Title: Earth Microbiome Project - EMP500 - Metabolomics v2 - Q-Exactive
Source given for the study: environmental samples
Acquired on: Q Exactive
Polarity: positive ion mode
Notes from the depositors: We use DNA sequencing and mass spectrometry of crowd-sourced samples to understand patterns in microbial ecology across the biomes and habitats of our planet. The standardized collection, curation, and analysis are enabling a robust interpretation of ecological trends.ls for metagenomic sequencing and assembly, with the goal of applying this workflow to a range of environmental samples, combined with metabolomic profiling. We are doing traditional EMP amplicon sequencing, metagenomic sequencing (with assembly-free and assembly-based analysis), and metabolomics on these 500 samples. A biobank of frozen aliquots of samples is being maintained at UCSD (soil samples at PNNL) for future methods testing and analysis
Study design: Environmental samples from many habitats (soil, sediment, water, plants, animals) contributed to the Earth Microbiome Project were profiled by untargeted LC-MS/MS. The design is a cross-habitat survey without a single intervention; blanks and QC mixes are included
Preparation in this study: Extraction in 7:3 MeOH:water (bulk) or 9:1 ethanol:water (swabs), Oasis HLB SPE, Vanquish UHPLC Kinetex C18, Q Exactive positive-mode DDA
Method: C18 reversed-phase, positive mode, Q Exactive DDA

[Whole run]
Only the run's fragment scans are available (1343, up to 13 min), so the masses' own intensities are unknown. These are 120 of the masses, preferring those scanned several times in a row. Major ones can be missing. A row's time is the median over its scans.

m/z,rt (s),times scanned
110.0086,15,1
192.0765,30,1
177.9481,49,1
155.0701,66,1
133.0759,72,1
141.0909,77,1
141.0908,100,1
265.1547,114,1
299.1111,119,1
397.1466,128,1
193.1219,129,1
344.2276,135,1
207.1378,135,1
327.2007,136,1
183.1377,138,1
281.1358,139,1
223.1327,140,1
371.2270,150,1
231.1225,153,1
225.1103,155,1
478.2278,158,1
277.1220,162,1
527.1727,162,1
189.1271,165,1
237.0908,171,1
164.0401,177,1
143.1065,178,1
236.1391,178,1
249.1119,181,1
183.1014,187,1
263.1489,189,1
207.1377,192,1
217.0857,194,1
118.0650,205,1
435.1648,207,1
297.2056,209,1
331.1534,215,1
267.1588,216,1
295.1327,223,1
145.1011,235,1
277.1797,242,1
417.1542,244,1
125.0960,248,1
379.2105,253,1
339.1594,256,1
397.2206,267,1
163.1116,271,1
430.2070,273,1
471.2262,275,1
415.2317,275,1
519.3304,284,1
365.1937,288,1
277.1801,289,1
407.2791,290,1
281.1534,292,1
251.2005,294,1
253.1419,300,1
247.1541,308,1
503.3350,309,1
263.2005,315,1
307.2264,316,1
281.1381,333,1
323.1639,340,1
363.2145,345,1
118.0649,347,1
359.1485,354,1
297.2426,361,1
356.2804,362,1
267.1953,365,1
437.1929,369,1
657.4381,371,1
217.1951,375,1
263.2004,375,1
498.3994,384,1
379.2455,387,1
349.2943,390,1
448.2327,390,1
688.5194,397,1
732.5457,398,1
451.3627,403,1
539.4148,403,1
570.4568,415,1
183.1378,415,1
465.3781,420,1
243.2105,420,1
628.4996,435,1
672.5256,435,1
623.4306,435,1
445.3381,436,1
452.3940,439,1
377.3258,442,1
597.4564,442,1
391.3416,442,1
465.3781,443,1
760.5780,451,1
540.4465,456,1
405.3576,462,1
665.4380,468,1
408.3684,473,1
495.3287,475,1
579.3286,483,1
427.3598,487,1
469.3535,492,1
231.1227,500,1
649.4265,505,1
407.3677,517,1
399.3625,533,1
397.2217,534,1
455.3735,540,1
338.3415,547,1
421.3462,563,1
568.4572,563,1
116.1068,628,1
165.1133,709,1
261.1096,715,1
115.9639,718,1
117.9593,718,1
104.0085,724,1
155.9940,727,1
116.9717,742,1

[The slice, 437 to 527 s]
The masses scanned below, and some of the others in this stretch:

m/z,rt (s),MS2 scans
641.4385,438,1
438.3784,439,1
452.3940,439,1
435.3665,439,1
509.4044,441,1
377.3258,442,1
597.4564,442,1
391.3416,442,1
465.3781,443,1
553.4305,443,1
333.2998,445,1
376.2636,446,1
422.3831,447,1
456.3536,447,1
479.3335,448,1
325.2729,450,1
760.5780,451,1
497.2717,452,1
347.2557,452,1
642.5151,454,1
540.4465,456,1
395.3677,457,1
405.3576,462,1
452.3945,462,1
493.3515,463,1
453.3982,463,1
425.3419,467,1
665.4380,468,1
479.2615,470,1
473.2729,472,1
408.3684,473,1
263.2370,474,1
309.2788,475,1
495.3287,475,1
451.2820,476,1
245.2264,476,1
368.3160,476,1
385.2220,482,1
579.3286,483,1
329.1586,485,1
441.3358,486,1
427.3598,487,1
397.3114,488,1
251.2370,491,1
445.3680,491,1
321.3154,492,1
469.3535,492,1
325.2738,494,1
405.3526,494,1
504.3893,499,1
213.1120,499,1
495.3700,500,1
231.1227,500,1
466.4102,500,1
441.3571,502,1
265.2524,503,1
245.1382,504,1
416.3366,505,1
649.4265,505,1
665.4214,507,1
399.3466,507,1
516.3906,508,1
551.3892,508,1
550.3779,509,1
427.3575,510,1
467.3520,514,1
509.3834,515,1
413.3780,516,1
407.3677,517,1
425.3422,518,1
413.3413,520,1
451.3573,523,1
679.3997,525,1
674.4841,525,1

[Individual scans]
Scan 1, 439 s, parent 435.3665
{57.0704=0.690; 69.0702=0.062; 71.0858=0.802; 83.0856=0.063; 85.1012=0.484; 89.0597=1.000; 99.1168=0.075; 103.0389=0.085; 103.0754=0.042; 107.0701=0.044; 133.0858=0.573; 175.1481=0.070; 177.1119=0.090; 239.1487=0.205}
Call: Tentatively CCCCCCCCCCCCCCOCCOCCOCCOCCOCCO or a related isomer (C24H50O6, [M+H]+). Estimated probability 0.53. Class: Organooxygen compounds.
Peaks:
  239.1487 C10H23O6+ loss of C14H28
  175.1481 C13H19+
  107.0701 C4H11O3+
  103.0754 C5H11O2+
  103.0389 C4H7O3+
  99.1168 C7H15+
  85.1012 C6H13+
  83.0856 C6H11+
  71.0858 C5H11+
  69.0702 C5H9+
  57.0704 C4H9+

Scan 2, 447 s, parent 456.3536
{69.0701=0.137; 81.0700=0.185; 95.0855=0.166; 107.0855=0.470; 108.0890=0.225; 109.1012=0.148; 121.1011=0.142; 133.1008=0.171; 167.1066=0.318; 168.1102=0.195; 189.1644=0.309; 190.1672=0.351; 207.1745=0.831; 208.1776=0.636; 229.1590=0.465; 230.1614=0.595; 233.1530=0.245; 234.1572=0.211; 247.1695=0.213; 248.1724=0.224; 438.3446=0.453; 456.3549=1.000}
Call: Ion formula probably C30H47O3+. The selected precursor is its M+1 isotope peak. Estimated probability 0.73.

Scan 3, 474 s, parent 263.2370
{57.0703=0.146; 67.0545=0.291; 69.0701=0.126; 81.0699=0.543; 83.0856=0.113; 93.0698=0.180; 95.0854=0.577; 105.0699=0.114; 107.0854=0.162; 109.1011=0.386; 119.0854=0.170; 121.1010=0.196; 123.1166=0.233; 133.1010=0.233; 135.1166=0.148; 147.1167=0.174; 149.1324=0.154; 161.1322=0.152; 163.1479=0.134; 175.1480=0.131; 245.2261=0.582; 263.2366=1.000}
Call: The ion is C18H31O+. Estimated probability 1.00. Class: Fatty Acyls.
Peaks:
  263.2366 C18H31O+ precursor
  245.2261 C18H29+ loss of H2O
  175.1480 C13H19+ loss of C5H12O
  163.1479 C12H19+ loss of C6H12O
  161.1322 C12H17+ loss of C6H14O
  149.1324 C11H17+ loss of C7H14O
  147.1167 C11H15+ loss of C7H16O
  135.1166 C10H15+ loss of C8H16O
  133.1010 C10H13+ loss of C8H18O
  123.1166 C9H15+ loss of C9H16O
  119.0854 C9H11+ loss of C9H20O
  109.1011 C8H13+ loss of C10H18O
  107.0854 C8H11+ loss of C10H20O
  105.0699 C8H9+ loss of C10H22O
  95.0854 C7H11+ loss of C11H20O
  93.0698 C7H9+ loss of C11H22O
  83.0856 C6H11+ loss of C12H20O
  81.0699 C6H9+ loss of C12H22O
  69.0701 C5H9+ loss of C13H22O
  67.0545 C5H7+ loss of C13H24O
  57.0703 C4H9+

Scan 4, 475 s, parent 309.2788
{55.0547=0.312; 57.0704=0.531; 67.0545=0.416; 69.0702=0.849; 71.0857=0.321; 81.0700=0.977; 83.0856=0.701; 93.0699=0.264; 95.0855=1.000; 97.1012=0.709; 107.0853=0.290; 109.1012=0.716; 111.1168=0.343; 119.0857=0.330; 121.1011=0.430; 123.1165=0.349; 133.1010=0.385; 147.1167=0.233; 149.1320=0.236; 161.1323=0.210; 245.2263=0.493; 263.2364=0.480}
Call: The ion is C20H37O2+. Estimated probability 1.00. Class: Fatty Acyls.
Peaks:
  263.2364 C18H31O+ loss of C2H6O
  245.2263 C18H29+
  161.1323 C12H17+
  149.1320 C11H17+ loss of C9H20O2
  147.1167 C11H15+
  133.1010 C10H13+
  123.1165 C9H15+ loss of C11H22O2
  119.0857 C9H11+
  111.1168 C8H15+ loss of C12H22O2
  109.1012 C8H13+
  107.0853 C8H11+
  97.1012 C7H13+
  95.0855 C7H11+
  93.0699 C7H9+
  83.0856 C6H11+
  81.0700 C6H9+
  71.0857 C5H11+
  69.0702 C5H9+
  67.0545 C5H7+
  57.0704 C4H9+
  55.0547 C4H7+

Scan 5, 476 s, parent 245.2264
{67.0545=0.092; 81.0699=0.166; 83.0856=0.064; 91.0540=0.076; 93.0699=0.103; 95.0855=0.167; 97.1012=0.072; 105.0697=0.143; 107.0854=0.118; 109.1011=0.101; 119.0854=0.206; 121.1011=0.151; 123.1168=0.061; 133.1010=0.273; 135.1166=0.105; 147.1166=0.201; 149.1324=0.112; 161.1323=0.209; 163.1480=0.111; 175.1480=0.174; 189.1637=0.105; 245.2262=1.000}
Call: The ion is C18H29+. Estimated probability 1.00.
Peaks:
  245.2262 C18H29+ precursor
  189.1637 C14H21+ loss of C4H8
  175.1480 C13H19+ loss of C5H10
  163.1480 C12H19+ loss of C6H10
  161.1323 C12H17+ loss of C6H12
  149.1324 C11H17+ loss of C7H12
  147.1166 C11H15+ loss of C7H14
  135.1166 C10H15+ loss of C8H14
  133.1010 C10H13+ loss of C8H16
  123.1168 C9H15+ loss of C9H14
  119.0854 C9H11+ loss of C9H18
  109.1011 C8H13+ loss of C10H16
  107.0854 C8H11+ loss of C10H18
  105.0697 C8H9+ loss of C10H20
  97.1012 C7H13+ loss of C11H16
  95.0855 C7H11+ loss of C11H18
  93.0699 C7H9+ loss of C11H20
  91.0540 C7H7+ loss of C11H22
  83.0856 C6H11+ loss of C12H18
  81.0699 C6H9+ loss of C12H20
  67.0545 C5H7+ loss of C13H22

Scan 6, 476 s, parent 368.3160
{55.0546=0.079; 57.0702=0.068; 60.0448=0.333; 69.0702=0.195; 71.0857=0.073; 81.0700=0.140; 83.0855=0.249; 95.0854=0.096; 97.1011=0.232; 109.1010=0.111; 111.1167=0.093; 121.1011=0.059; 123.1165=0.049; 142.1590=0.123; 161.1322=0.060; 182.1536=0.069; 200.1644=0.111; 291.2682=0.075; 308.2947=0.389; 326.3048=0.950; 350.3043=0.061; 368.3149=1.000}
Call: Ion formula probably C22H42NO3+. Estimated probability 0.81.
Peaks:
  368.3149 C22H42NO3+ precursor
  350.3043 C22H40NO2+ loss of H2O
  326.3048 C20H40NO2+ loss of C2H2O
  308.2947 C20H38NO+ loss of C2H4O2
  291.2682 C20H35O+ loss of C2H7NO2
  200.1644 C11H22NO2+ loss of C11H20O
  182.1536 C11H20NO+ loss of C11H22O2
  161.1322 C12H17+
  142.1590 C9H20N+
  123.1165 C9H15+
  111.1167 C8H15+
  109.1010 C8H13+
  97.1011 C7H13+
  95.0854 C7H11+
  83.0855 C6H11+
  81.0700 C6H9+
  71.0857 C5H11+
  69.0702 C5H9+
  60.0448 C2H6NO+
  57.0702 C4H9+
  55.0546 C4H7+

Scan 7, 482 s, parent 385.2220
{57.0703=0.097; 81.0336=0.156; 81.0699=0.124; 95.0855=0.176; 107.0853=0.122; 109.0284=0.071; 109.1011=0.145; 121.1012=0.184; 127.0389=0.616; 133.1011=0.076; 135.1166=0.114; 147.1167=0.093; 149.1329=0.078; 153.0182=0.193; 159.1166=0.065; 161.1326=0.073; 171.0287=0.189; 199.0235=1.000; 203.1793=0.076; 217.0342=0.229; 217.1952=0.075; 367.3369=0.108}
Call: Likely formula C20H32O7 ([M+H]+, ion C20H33O7+). Estimated probability 0.85.
Peaks:
  217.1952 C16H25+ loss of C4H8O7
  217.0342 C8H9O7+ loss of C12H24
  203.1793 C15H23+ loss of C5H10O7
  199.0235 C8H7O6+ loss of C12H26O
  171.0287 C7H7O5+
  161.1326 C12H17+
  159.1166 C12H15+
  153.0182 C7H5O4+
  149.1329 C11H17+
  147.1167 C11H15+
  135.1166 C10H15+
  133.1011 C10H13+
  127.0389 C6H7O3+
  109.1011 C8H13+
  109.0284 C6H5O2+
  107.0853 C8H11+
  95.0855 C7H11+
  81.0699 C6H9+
  81.0336 C5H5O+
  57.0703 C4H9+

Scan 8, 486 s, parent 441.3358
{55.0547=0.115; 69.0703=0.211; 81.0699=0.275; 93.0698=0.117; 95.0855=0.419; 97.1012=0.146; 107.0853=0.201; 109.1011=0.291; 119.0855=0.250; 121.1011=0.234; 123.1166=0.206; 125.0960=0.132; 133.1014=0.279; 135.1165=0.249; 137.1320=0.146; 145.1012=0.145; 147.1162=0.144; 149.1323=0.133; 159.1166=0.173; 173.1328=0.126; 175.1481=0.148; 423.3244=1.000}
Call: The ion is C29H45O3+. Estimated probability 1.00.
Peaks:
  423.3244 C29H43O2+ loss of H2O
  175.1481 C13H19+
  173.1328 C13H17+
  159.1166 C12H15+
  149.1323 C11H17+
  147.1162 C11H15+
  145.1012 C11H13+
  137.1320 C10H17+
  135.1165 C10H15+
  133.1014 C10H13+
  125.0960 C8H13O+
  123.1166 C9H15+
  119.0855 C9H11+
  109.1011 C8H13+
  107.0853 C8H11+
  97.1012 C7H13+
  95.0855 C7H11+
  93.0698 C7H9+
  81.0699 C6H9+
  69.0703 C5H9+
  55.0547 C4H7+

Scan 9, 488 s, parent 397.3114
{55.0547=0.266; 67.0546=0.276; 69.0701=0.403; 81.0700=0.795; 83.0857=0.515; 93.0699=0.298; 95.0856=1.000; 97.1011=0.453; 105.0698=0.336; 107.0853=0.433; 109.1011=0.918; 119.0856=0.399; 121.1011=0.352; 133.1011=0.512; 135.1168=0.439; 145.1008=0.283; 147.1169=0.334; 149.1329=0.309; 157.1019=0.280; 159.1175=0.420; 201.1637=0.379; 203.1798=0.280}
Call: The ion is C27H41O2+. Estimated probability 0.99.
Peaks:
  203.1798 C15H23+ loss of C12H18O2
  201.1637 C15H21+ loss of C12H20O2
  159.1175 C12H15+
  157.1019 C12H13+
  149.1329 C11H17+
  147.1169 C11H15+
  145.1008 C11H13+
  135.1168 C10H15+
  133.1011 C10H13+
  119.0856 C9H11+
  109.1011 C8H13+
  107.0853 C8H11+
  105.0698 C8H9+
  97.1011 C7H13+
  95.0856 C7H11+
  93.0699 C7H9+
  83.0857 C6H11+
  81.0700 C6H9+
  69.0701 C5H9+
  67.0546 C5H7+
  55.0547 C4H7+

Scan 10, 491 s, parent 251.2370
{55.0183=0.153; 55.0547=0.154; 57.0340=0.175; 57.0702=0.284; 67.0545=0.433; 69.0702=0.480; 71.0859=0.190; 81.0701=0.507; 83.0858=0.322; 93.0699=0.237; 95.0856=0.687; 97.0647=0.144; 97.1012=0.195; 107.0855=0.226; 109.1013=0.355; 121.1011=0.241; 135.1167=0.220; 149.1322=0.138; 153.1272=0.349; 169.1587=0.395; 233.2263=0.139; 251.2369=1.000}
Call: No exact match. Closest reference: FA 18:1 ([M+H-H2O]+ 265.2526), shifted by -14.0157 (-CH2). Ion formula C17H31O+. The formula is firmer than the structure.
Peaks:
  251.2369 C17H31O+ precursor
  233.2263 C17H29+ loss of H2O
  153.1272 C10H17O+ loss of C7H14
  149.1322 C11H17+ loss of C6H14O
  135.1167 C10H15+ loss of C7H16O
  109.1013 C8H13+ loss of C9H18O
  107.0855 C8H11+ loss of C9H20O
  97.1012 C7H13+ loss of C10H18O
  97.0647 C6H9O+ loss of C11H22
  95.0856 C7H11+ loss of C10H20O
  93.0699 C7H9+ loss of C10H22O
  83.0858 C6H11+ loss of C11H20O
  81.0701 C6H9+ loss of C11H22O
  71.0859 C5H11+ loss of C12H20O
  69.0702 C5H9+ loss of C12H22O
  67.0545 C5H7+ loss of C12H24O
  57.0702 C4H9+ loss of C13H22O
  57.0340 C3H5O+ loss of C14H26
  55.0547 C4H7+ loss of C13H24O

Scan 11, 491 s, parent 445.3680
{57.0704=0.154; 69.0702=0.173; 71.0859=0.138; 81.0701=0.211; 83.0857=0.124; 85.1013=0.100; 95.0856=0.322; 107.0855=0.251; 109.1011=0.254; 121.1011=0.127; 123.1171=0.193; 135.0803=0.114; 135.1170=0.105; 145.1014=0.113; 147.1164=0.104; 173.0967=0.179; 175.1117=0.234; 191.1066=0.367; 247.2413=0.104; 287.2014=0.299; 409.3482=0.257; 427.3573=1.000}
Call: Level 3: related to the [M+H-H2O]+ ion of cholestan-6-oxo-3,5-diol (LMST01010126), CC(C)CCCC(C)C1CCC2C3CC(=O)C4(O)CC(O)CCC4(C)C3CCC12C, with +C2H4O (+44.0262 Da). Ion formula C29H49O3+. The formula is firmer than the structure.
Peaks:
  427.3573 C29H47O2+ loss of H2O
  175.1117 C12H15O+
  147.1164 C11H15+
  145.1014 C11H13+
  135.1170 C10H15+
  135.0803 C9H11O+
  123.1171 C9H15+
  109.1011 C8H13+
  107.0855 C8H11+
  95.0856 C7H11+
  83.0857 C6H11+
  81.0701 C6H9+
  71.0859 C5H11+
  69.0702 C5H9+
  57.0704 C4H9+

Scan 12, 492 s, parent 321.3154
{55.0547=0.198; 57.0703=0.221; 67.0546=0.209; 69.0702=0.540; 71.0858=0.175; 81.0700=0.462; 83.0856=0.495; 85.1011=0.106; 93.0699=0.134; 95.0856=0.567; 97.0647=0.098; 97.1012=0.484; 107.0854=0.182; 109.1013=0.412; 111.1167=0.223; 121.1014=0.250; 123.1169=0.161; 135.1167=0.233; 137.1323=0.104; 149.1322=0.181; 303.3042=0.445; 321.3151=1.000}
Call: The ion is C22H41O+. Estimated probability 1.00. Class: Fatty Acyls.
Peaks:
  321.3151 C22H41O+ precursor
  303.3042 C22H39+ loss of H2O
  149.1322 C11H17+ loss of C11H24O
  137.1323 C10H17+ loss of C12H24O
  135.1167 C10H15+ loss of C12H26O
  123.1169 C9H15+ loss of C13H26O
  111.1167 C8H15+
  109.1013 C8H13+
  107.0854 C8H11+
  97.1012 C7H13+
  97.0647 C6H9O+
  95.0856 C7H11+
  93.0699 C7H9+
  85.1011 C6H13+
  83.0856 C6H11+
  81.0700 C6H9+
  71.0858 C5H11+
  69.0702 C5H9+
  67.0546 C5H7+
  57.0703 C4H9+
  55.0547 C4H7+

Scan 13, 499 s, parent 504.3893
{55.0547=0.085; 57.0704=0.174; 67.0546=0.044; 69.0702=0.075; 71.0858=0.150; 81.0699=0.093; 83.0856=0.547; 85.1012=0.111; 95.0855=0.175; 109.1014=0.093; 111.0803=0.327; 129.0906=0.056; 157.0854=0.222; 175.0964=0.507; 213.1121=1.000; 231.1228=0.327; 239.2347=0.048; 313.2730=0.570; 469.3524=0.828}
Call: Likely formula C27H50O7 ([M+NH4]+, ion C27H54NO7+). Estimated probability 0.99. Class: Glycerolipids.
Peaks:
  469.3524 C27H49O6+ loss of H2O + NH3
  313.2730 C19H37O3+ loss of C8H17NO4
  231.1228 C11H19O5+
  213.1121 C11H17O4+
  175.0964 C8H15O4+
  157.0854 C8H13O3+
  129.0906 C7H13O2+
  111.0803 C7H11O+
  109.1014 C8H13+
  95.0855 C7H11+
  85.1012 C6H13+
  83.0856 C6H11+
  81.0699 C6H9+
  71.0858 C5H11+
  69.0702 C5H9+
  67.0546 C5H7+
  57.0704 C4H9+
  55.0547 C4H7+

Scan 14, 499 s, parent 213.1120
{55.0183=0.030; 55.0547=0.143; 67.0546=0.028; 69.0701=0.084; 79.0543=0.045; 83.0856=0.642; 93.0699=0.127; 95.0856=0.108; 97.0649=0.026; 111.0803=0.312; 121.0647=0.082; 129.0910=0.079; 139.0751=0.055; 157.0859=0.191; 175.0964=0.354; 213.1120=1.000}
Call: The ion is C11H17O4+. Estimated probability 0.99.
Candidates, with the chance of each:
  8-oxo-8-prop-2-ynoxyoctanoic acid, C#CCOC(=O)CCCCCCC(=O)O as [M+H]+, p=26%
  8-(oxiran-2-ylmethoxy)-8-oxooctanoic acid, O=C(O)CCCCCCC(=O)OCC1CO1 as [M+H-H2O]+, p=12%
  other, p=62%
Peaks:
  213.1120 C11H17O4+ precursor
  175.0964 C8H15O4+ loss of C3H2
  157.0859 C8H13O3+ loss of C3H4O
  139.0751 C8H11O2+ loss of C3H6O2
  129.0910 C7H13O2+ loss of C4H4O2
  121.0647 C8H9O+ loss of C3H8O3
  111.0803 C7H11O+ loss of C4H6O3
  97.0649 C6H9O+ loss of C5H8O3
  95.0856 C7H11+ loss of C4H6O4
  93.0699 C7H9+ loss of C4H8O4
  83.0856 C6H11+ loss of C5H6O4
  79.0543 C6H7+ loss of C5H10O4
  69.0701 C5H9+ loss of C6H8O4
  67.0546 C5H7+ loss of C6H10O4
  55.0547 C4H7+ loss of C7H10O4
  55.0183 C3H3O+ loss of C8H14O3

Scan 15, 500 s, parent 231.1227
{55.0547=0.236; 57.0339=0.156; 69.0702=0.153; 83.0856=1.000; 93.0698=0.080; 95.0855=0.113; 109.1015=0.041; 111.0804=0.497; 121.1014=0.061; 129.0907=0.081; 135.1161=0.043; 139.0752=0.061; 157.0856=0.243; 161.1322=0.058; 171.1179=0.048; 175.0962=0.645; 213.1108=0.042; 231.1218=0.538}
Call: The ion is C11H19O5+. Estimated probability 0.99.
Peaks:
  231.1218 C11H19O5+ precursor
  175.0962 C8H15O4+ loss of C3H4O
  157.0856 C8H13O3+ loss of C3H6O2
  139.0752 C8H11O2+ loss of C3H8O3
  135.1161 C10H15+ loss of CH4O5
  129.0907 C7H13O2+ loss of C4H6O3
  111.0804 C7H11O+ loss of C4H8O4
  109.1015 C8H13+ loss of C3H6O5
  95.0855 C7H11+ loss of C4H8O5
  93.0698 C7H9+ loss of C4H10O5
  83.0856 C6H11+ loss of C5H8O5
  69.0702 C5H9+ loss of C6H10O5
  57.0339 C3H5O+ loss of C8H14O4
  55.0547 C4H7+ loss of C7H12O5

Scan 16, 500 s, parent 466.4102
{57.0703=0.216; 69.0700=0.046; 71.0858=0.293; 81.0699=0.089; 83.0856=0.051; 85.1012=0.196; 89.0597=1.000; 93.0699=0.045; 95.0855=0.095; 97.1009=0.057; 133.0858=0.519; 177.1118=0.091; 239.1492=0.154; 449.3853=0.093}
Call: Likely formula C25H52O6 ([M+NH4]+, ion C25H56NO6+). Estimated probability 0.94. Class: Organooxygen compounds.
Peaks:
  239.1492 C10H23O6+
  97.1009 C7H13+
  95.0855 C7H11+
  93.0699 C7H9+
  85.1012 C6H13+
  83.0856 C6H11+
  81.0699 C6H9+
  71.0858 C5H11+
  69.0700 C5H9+
  57.0703 C4H9+

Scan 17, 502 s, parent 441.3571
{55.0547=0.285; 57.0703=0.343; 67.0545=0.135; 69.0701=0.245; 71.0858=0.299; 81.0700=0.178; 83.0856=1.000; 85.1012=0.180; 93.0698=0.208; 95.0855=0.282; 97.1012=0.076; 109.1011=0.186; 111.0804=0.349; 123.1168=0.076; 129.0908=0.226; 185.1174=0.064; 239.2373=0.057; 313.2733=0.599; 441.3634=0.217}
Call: Ion formula probably C26H49O5+. This ion alone may not settle the call. Estimated probability 0.80.
Peaks:
  313.2733 C19H37O3+ loss of C7H12O2
  239.2373 C16H31O+
  185.1174 C10H17O3+
  129.0908 C7H13O2+
  123.1168 C9H15+
  111.0804 C7H11O+
  109.1011 C8H13+
  97.1012 C7H13+
  95.0855 C7H11+
  93.0698 C7H9+
  85.1012 C6H13+
  83.0856 C6H11+
  81.0700 C6H9+
  71.0858 C5H11+
  69.0701 C5H9+
  67.0545 C5H7+
  57.0703 C4H9+
  55.0547 C4H7+

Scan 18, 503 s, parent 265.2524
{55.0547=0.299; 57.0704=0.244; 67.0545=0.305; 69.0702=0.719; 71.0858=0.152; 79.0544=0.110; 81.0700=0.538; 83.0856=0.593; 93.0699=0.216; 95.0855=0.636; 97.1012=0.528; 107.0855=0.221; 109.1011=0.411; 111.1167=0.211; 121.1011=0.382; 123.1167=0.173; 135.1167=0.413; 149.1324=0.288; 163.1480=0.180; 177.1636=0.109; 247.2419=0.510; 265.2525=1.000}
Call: The ion is C18H33O+. Estimated probability 1.00. Class: Fatty Acyls.
Peaks:
  265.2525 C18H33O+ precursor
  247.2419 C18H31+ loss of H2O
  177.1636 C13H21+ loss of C5H12O
  163.1480 C12H19+ loss of C6H14O
  149.1324 C11H17+ loss of C7H16O
  135.1167 C10H15+ loss of C8H18O
  123.1167 C9H15+ loss of C9H18O
  111.1167 C8H15+ loss of C10H18O
  109.1011 C8H13+ loss of C10H20O
  107.0855 C8H11+ loss of C10H22O
  97.1012 C7H13+ loss of C11H20O
  95.0855 C7H11+ loss of C11H22O
  93.0699 C7H9+ loss of C11H24O
  83.0856 C6H11+ loss of C12H22O
  81.0700 C6H9+ loss of C12H24O
  79.0544 C6H7+ loss of C12H26O
  71.0858 C5H11+ loss of C13H22O
  69.0702 C5H9+ loss of C13H24O
  67.0545 C5H7+ loss of C13H26O
  57.0704 C4H9+
  55.0547 C4H7+

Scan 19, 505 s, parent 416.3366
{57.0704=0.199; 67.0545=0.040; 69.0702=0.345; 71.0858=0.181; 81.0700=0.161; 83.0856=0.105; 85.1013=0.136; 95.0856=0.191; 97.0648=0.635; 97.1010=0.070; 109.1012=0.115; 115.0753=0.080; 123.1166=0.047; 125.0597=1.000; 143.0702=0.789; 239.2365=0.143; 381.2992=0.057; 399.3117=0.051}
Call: The ion is C23H46NO5+. Estimated probability 1.00. Class: Fatty Acyls.
Peaks:
  381.2992 C23H41O4+ loss of H2O + NH3
  239.2365 C16H31O+ loss of C7H15NO4
  143.0702 C7H11O3+
  125.0597 C7H9O2+
  123.1166 C9H15+
  115.0753 C6H11O2+
  109.1012 C8H13+
  97.1010 C7H13+
  97.0648 C6H9O+
  95.0856 C7H11+
  85.1013 C6H13+
  83.0856 C6H11+
  81.0700 C6H9+
  71.0858 C5H11+
  69.0702 C5H9+
  67.0545 C5H7+
  57.0704 C4H9+

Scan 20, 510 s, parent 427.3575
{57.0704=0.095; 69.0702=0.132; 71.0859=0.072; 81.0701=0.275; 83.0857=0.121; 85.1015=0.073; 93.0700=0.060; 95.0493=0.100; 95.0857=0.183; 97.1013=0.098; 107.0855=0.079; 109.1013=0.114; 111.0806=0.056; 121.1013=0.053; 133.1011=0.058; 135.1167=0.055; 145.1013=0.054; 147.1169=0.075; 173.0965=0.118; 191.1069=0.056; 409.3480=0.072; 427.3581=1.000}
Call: The ion is C29H47O2+. Estimated probability 0.98. Class: Steroids and steroid derivatives.
Candidates for C29H46O2 [M+H]+, with the chance of each:
  CCC(CCC(C)C1CCC2(C)C1CCC1C2CC(=O)C2=CC(=O)CCC21C)C(C)C, p=7%
  CCC(CCC(C)C1CCC2C3=CC(=O)C4CC(=O)CCC4(C)C3CCC21C)C(C)C (in silico), p=6%
  other, p=87%
Peaks:
  427.3581 C29H47O2+ precursor
  191.1069 C12H15O2+
  173.0965 C12H13O+
  147.1169 C11H15+
  145.1013 C11H13+
  135.1167 C10H15+
  133.1011 C10H13+
  111.0806 C7H11O+
  109.1013 C8H13+
  107.0855 C8H11+
  97.1013 C7H13+
  95.0857 C7H11+
  95.0493 C6H7O+
  93.0700 C7H9+
  85.1015 C6H13+
  83.0857 C6H11+
  81.0701 C6H9+
  71.0859 C5H11+
  69.0702 C5H9+
  57.0704 C4H9+

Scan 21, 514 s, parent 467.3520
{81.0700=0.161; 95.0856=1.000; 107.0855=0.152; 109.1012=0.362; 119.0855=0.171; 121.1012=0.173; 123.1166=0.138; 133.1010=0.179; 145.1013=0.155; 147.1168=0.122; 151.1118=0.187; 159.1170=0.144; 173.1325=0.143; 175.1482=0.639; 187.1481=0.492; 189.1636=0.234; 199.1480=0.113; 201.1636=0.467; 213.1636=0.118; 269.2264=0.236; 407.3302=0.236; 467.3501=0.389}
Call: Level 3: related to the [M+H-H2O]+ ion of methyl betulonate, C=C(C)C1CCC2(C(=O)OC)CCC3(C)C(CCC4C5(C)CCC(=O)C(C)(C)C5CCC43C)C12, with +O (+15.9949 Da). Ion formula C31H47O3+. Likely change: an extra oxygen (hydroxylated or oxidized form). Treat the relationship as a lead only.
Peaks:
  467.3501 C31H47O3+ precursor
  407.3302 C29H43O+ loss of C2H4O2
  213.1636 C16H21+
  201.1636 C15H21+
  199.1480 C15H19+
  189.1636 C14H21+
  187.1481 C14H19+
  175.1482 C13H19+
  173.1325 C13H17+
  159.1170 C12H15+
  151.1118 C10H15O+
  147.1168 C11H15+
  145.1013 C11H13+
  133.1010 C10H13+
  123.1166 C9H15+
  119.0855 C9H11+
  109.1012 C8H13+
  107.0855 C8H11+
  95.0856 C7H11+
  81.0700 C6H9+

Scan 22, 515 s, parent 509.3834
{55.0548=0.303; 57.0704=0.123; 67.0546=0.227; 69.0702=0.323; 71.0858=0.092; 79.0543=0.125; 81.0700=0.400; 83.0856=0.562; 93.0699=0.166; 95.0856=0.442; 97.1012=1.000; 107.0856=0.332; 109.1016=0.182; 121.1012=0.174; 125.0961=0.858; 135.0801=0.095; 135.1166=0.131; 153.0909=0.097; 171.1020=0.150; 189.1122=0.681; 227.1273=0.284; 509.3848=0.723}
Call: Ion formula probably C30H53O6+. Estimated probability 0.59.
Peaks:
  509.3848 C30H53O6+ precursor
  227.1273 C12H19O4+
  189.1122 C9H17O4+
  171.1020 C9H15O3+
  153.0909 C9H13O2+
  135.1166 C10H15+
  135.0801 C9H11O+
  125.0961 C8H13O+
  109.1016 C8H13+
  107.0856 C8H11+
  97.1012 C7H13+
  95.0856 C7H11+
  93.0699 C7H9+
  83.0856 C6H11+
  81.0700 C6H9+
  79.0543 C6H7+
  71.0858 C5H11+
  69.0702 C5H9+
  67.0546 C5H7+
  57.0704 C4H9+
  55.0548 C4H7+

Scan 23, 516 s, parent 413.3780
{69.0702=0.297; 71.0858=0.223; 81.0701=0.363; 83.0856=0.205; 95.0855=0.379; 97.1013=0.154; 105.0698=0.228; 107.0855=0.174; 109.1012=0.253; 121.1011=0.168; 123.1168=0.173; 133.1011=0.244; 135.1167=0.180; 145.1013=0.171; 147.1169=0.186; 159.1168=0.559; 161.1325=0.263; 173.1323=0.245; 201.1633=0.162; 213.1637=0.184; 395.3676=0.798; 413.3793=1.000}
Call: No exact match. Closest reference: 7alpha-Hydroxycholesterol, CC(C)CCCC(C)C1CCC2C3C(O)C=C4CC(O)CCC4(C)C3CCC12C ([M+H-H2O]+ 385.3465), shifted by +28.0313 (+C2H4). Ion formula C29H49O+.
Peaks:
  413.3793 C29H49O+ precursor
  395.3676 C29H47+ loss of H2O
  213.1637 C16H21+
  201.1633 C15H21+
  173.1323 C13H17+
  161.1325 C12H17+
  159.1168 C12H15+
  147.1169 C11H15+
  145.1013 C11H13+
  135.1167 C10H15+
  133.1011 C10H13+
  123.1168 C9H15+
  109.1012 C8H13+
  107.0855 C8H11+
  105.0698 C8H9+
  97.1013 C7H13+
  95.0855 C7H11+
  83.0856 C6H11+
  81.0701 C6H9+
  71.0858 C5H11+
  69.0702 C5H9+

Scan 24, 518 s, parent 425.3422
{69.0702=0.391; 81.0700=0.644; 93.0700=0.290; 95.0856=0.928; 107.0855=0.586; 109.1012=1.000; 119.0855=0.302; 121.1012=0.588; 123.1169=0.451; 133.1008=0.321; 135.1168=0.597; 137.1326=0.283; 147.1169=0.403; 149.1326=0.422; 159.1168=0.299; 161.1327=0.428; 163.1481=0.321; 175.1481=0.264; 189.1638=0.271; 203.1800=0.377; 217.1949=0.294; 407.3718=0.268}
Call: The ion is C29H45O2+. Estimated probability 0.90. Class: Prenol lipids.
Peaks:
  217.1949 C16H25+
  203.1800 C15H23+
  189.1638 C14H21+
  175.1481 C13H19+
  163.1481 C12H19+
  161.1327 C12H17+
  159.1168 C12H15+
  149.1326 C11H17+
  147.1169 C11H15+
  137.1326 C10H17+
  135.1168 C10H15+
  133.1008 C10H13+
  123.1169 C9H15+
  119.0855 C9H11+
  109.1012 C8H13+
  107.0855 C8H11+
  95.0856 C7H11+
  93.0700 C7H9+
  81.0700 C6H9+
  69.0702 C5H9+

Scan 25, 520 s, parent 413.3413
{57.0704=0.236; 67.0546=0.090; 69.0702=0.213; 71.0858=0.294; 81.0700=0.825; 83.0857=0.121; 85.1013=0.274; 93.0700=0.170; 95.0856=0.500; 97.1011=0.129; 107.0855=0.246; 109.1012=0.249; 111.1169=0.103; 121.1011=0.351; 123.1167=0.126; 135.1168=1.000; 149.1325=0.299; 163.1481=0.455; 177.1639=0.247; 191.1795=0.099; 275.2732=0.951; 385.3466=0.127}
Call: The ion is C28H45O2+. Estimated probability 0.96.
Peaks:
  385.3466 C27H45O+ loss of CO
  275.2732 C20H35+ loss of C8H10O2
  191.1795 C14H23+
  177.1639 C13H21+
  163.1481 C12H19+
  149.1325 C11H17+
  135.1168 C10H15+
  123.1167 C9H15+
  111.1169 C8H15+
  109.1012 C8H13+
  107.0855 C8H11+
  97.1011 C7H13+
  95.0856 C7H11+
  93.0700 C7H9+
  85.1013 C6H13+
  83.0857 C6H11+
  81.0700 C6H9+
  71.0858 C5H11+
  69.0702 C5H9+
  67.0546 C5H7+
  57.0704 C4H9+

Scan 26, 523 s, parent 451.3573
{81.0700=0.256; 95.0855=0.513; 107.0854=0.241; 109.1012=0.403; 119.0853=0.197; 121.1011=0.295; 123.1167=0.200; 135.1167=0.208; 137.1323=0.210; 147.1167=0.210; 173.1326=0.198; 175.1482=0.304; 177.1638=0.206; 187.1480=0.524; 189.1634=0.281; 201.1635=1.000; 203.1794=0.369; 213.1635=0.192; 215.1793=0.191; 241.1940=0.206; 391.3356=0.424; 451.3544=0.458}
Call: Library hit: methyl betulonate; C31H48O3; [M+H-H2O]+; C=C(C)C1CCC2(C(=O)OC)CCC3(C)C(CCC4C5(C)CCC(=O)C(C)(C)C5CCC43C)C12. Belongs to Prenol lipids.
Peaks:
  451.3544 C31H47O2+ precursor
  391.3356 C29H43+ loss of C2H4O2
  241.1940 C18H25+
  215.1793 C16H23+
  213.1635 C16H21+
  203.1794 C15H23+
  201.1635 C15H21+
  189.1634 C14H21+
  187.1480 C14H19+
  177.1638 C13H21+
  175.1482 C13H19+
  173.1326 C13H17+
  147.1167 C11H15+
  137.1323 C10H17+
  135.1167 C10H15+
  123.1167 C9H15+
  119.0853 C9H11+
  109.1012 C8H13+
  107.0854 C8H11+
  95.0855 C7H11+
  81.0700 C6H9+

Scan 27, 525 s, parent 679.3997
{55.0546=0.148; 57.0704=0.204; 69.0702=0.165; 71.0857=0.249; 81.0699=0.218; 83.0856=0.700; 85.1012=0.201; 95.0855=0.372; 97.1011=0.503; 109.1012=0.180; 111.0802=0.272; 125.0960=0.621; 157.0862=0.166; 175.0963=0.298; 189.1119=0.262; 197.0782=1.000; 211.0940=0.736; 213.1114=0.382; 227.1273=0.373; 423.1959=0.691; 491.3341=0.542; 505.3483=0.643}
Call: By mass alone: 157.0862 C8H13O3+, 125.0960 C8H13O+, 111.0802 C7H11O+, 109.1012 C8H13+, 97.1011 C7H13+, 95.0855 C7H11+, 85.1012 C6H13+, 83.0856 C6H11+, 81.0699 C6H9+, 71.0857 C5H11+, 69.0702 C5H9+, 55.0546 C4H7+.

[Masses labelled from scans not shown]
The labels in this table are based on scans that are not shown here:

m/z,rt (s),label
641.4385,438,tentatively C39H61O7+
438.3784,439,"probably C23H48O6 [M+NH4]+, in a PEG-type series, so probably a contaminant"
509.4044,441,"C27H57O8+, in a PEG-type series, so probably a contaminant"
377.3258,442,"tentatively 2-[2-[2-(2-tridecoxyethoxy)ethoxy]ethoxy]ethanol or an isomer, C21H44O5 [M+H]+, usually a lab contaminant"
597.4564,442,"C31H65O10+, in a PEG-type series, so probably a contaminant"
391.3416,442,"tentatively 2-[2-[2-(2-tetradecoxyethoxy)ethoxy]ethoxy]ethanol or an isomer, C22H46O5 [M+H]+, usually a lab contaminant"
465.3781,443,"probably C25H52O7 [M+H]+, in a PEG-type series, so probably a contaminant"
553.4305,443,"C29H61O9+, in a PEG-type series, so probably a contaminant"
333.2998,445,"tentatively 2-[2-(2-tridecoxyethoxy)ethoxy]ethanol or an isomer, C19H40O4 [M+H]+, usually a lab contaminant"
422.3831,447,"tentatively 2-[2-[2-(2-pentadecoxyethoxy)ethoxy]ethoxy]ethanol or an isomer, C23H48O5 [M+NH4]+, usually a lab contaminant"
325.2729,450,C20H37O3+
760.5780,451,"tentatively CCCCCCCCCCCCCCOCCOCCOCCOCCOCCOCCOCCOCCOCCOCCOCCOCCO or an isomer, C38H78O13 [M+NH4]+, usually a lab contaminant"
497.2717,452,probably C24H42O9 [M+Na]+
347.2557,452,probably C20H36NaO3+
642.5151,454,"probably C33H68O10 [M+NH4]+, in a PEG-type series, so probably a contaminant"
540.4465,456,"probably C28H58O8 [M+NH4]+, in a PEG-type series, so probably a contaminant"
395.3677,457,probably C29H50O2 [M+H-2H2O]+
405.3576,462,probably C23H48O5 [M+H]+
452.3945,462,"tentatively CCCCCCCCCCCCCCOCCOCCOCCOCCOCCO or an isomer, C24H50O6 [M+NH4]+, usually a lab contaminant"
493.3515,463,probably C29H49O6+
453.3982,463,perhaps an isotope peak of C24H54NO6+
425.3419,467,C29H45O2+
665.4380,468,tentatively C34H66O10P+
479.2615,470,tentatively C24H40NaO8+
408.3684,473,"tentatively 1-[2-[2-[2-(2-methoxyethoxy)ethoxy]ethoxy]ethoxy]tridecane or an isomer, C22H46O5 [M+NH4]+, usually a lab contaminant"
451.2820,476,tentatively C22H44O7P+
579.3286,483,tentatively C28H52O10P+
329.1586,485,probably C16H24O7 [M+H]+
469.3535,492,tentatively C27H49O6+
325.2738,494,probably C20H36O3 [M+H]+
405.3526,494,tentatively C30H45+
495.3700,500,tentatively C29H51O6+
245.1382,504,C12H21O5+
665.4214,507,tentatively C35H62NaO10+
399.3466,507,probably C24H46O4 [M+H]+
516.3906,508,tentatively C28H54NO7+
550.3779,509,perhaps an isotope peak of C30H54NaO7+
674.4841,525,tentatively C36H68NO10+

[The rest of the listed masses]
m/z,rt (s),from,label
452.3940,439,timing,"probably [M+NH4]+ of the molecule that gives 435.3665 (tentatively CCCCCCCCCCCCCCOCCOCCOCCOCCOCCO or an isomer), usually a lab contaminant"
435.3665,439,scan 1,"tentatively CCCCCCCCCCCCCCOCCOCCOCCOCCOCCO or an isomer, C24H50O6 [M+H]+, usually a lab contaminant"
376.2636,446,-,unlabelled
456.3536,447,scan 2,perhaps an isotope peak of C30H47O3+
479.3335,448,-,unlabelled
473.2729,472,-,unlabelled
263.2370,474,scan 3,C18H31O+
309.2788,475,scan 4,C20H37O2+
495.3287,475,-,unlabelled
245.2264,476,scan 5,C18H29+
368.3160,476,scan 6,tentatively C22H42NO3+
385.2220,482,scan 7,probably C20H32O7 [M+H]+
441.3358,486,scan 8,C29H45O3+
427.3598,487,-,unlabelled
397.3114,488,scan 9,C27H41O2+
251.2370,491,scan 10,C17H31O+
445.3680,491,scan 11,C29H49O3+
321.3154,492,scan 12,C22H41O+
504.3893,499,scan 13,probably C27H50O7 [M+NH4]+
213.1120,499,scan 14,C11H17O4+
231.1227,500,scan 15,C11H19O5+
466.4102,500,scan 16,probably C25H52O6 [M+NH4]+
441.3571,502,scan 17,tentatively C26H49O5+
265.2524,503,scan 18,C18H33O+
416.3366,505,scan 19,C23H46NO5+
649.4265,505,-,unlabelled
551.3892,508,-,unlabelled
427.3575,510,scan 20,C29H47O2+
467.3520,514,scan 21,C31H47O3+
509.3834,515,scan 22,tentatively C30H53O6+
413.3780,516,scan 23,C29H49O+
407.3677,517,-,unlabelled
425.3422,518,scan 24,C29H45O2+
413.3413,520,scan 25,C28H45O2+
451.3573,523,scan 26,"putatively methyl betulonate, C31H48O3 [M+H-H2O]+"
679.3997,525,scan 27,unlabelled

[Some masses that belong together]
- At 439 s, 2 masses probably come from one molecule, tentatively CCCCCCCCCCCCCCOCCOCCOCCOCCOCCO or an isomer (C24H50O6), usually a lab contaminant: 435.3665 [M+H]+ and 452.3940 [M+NH4]+.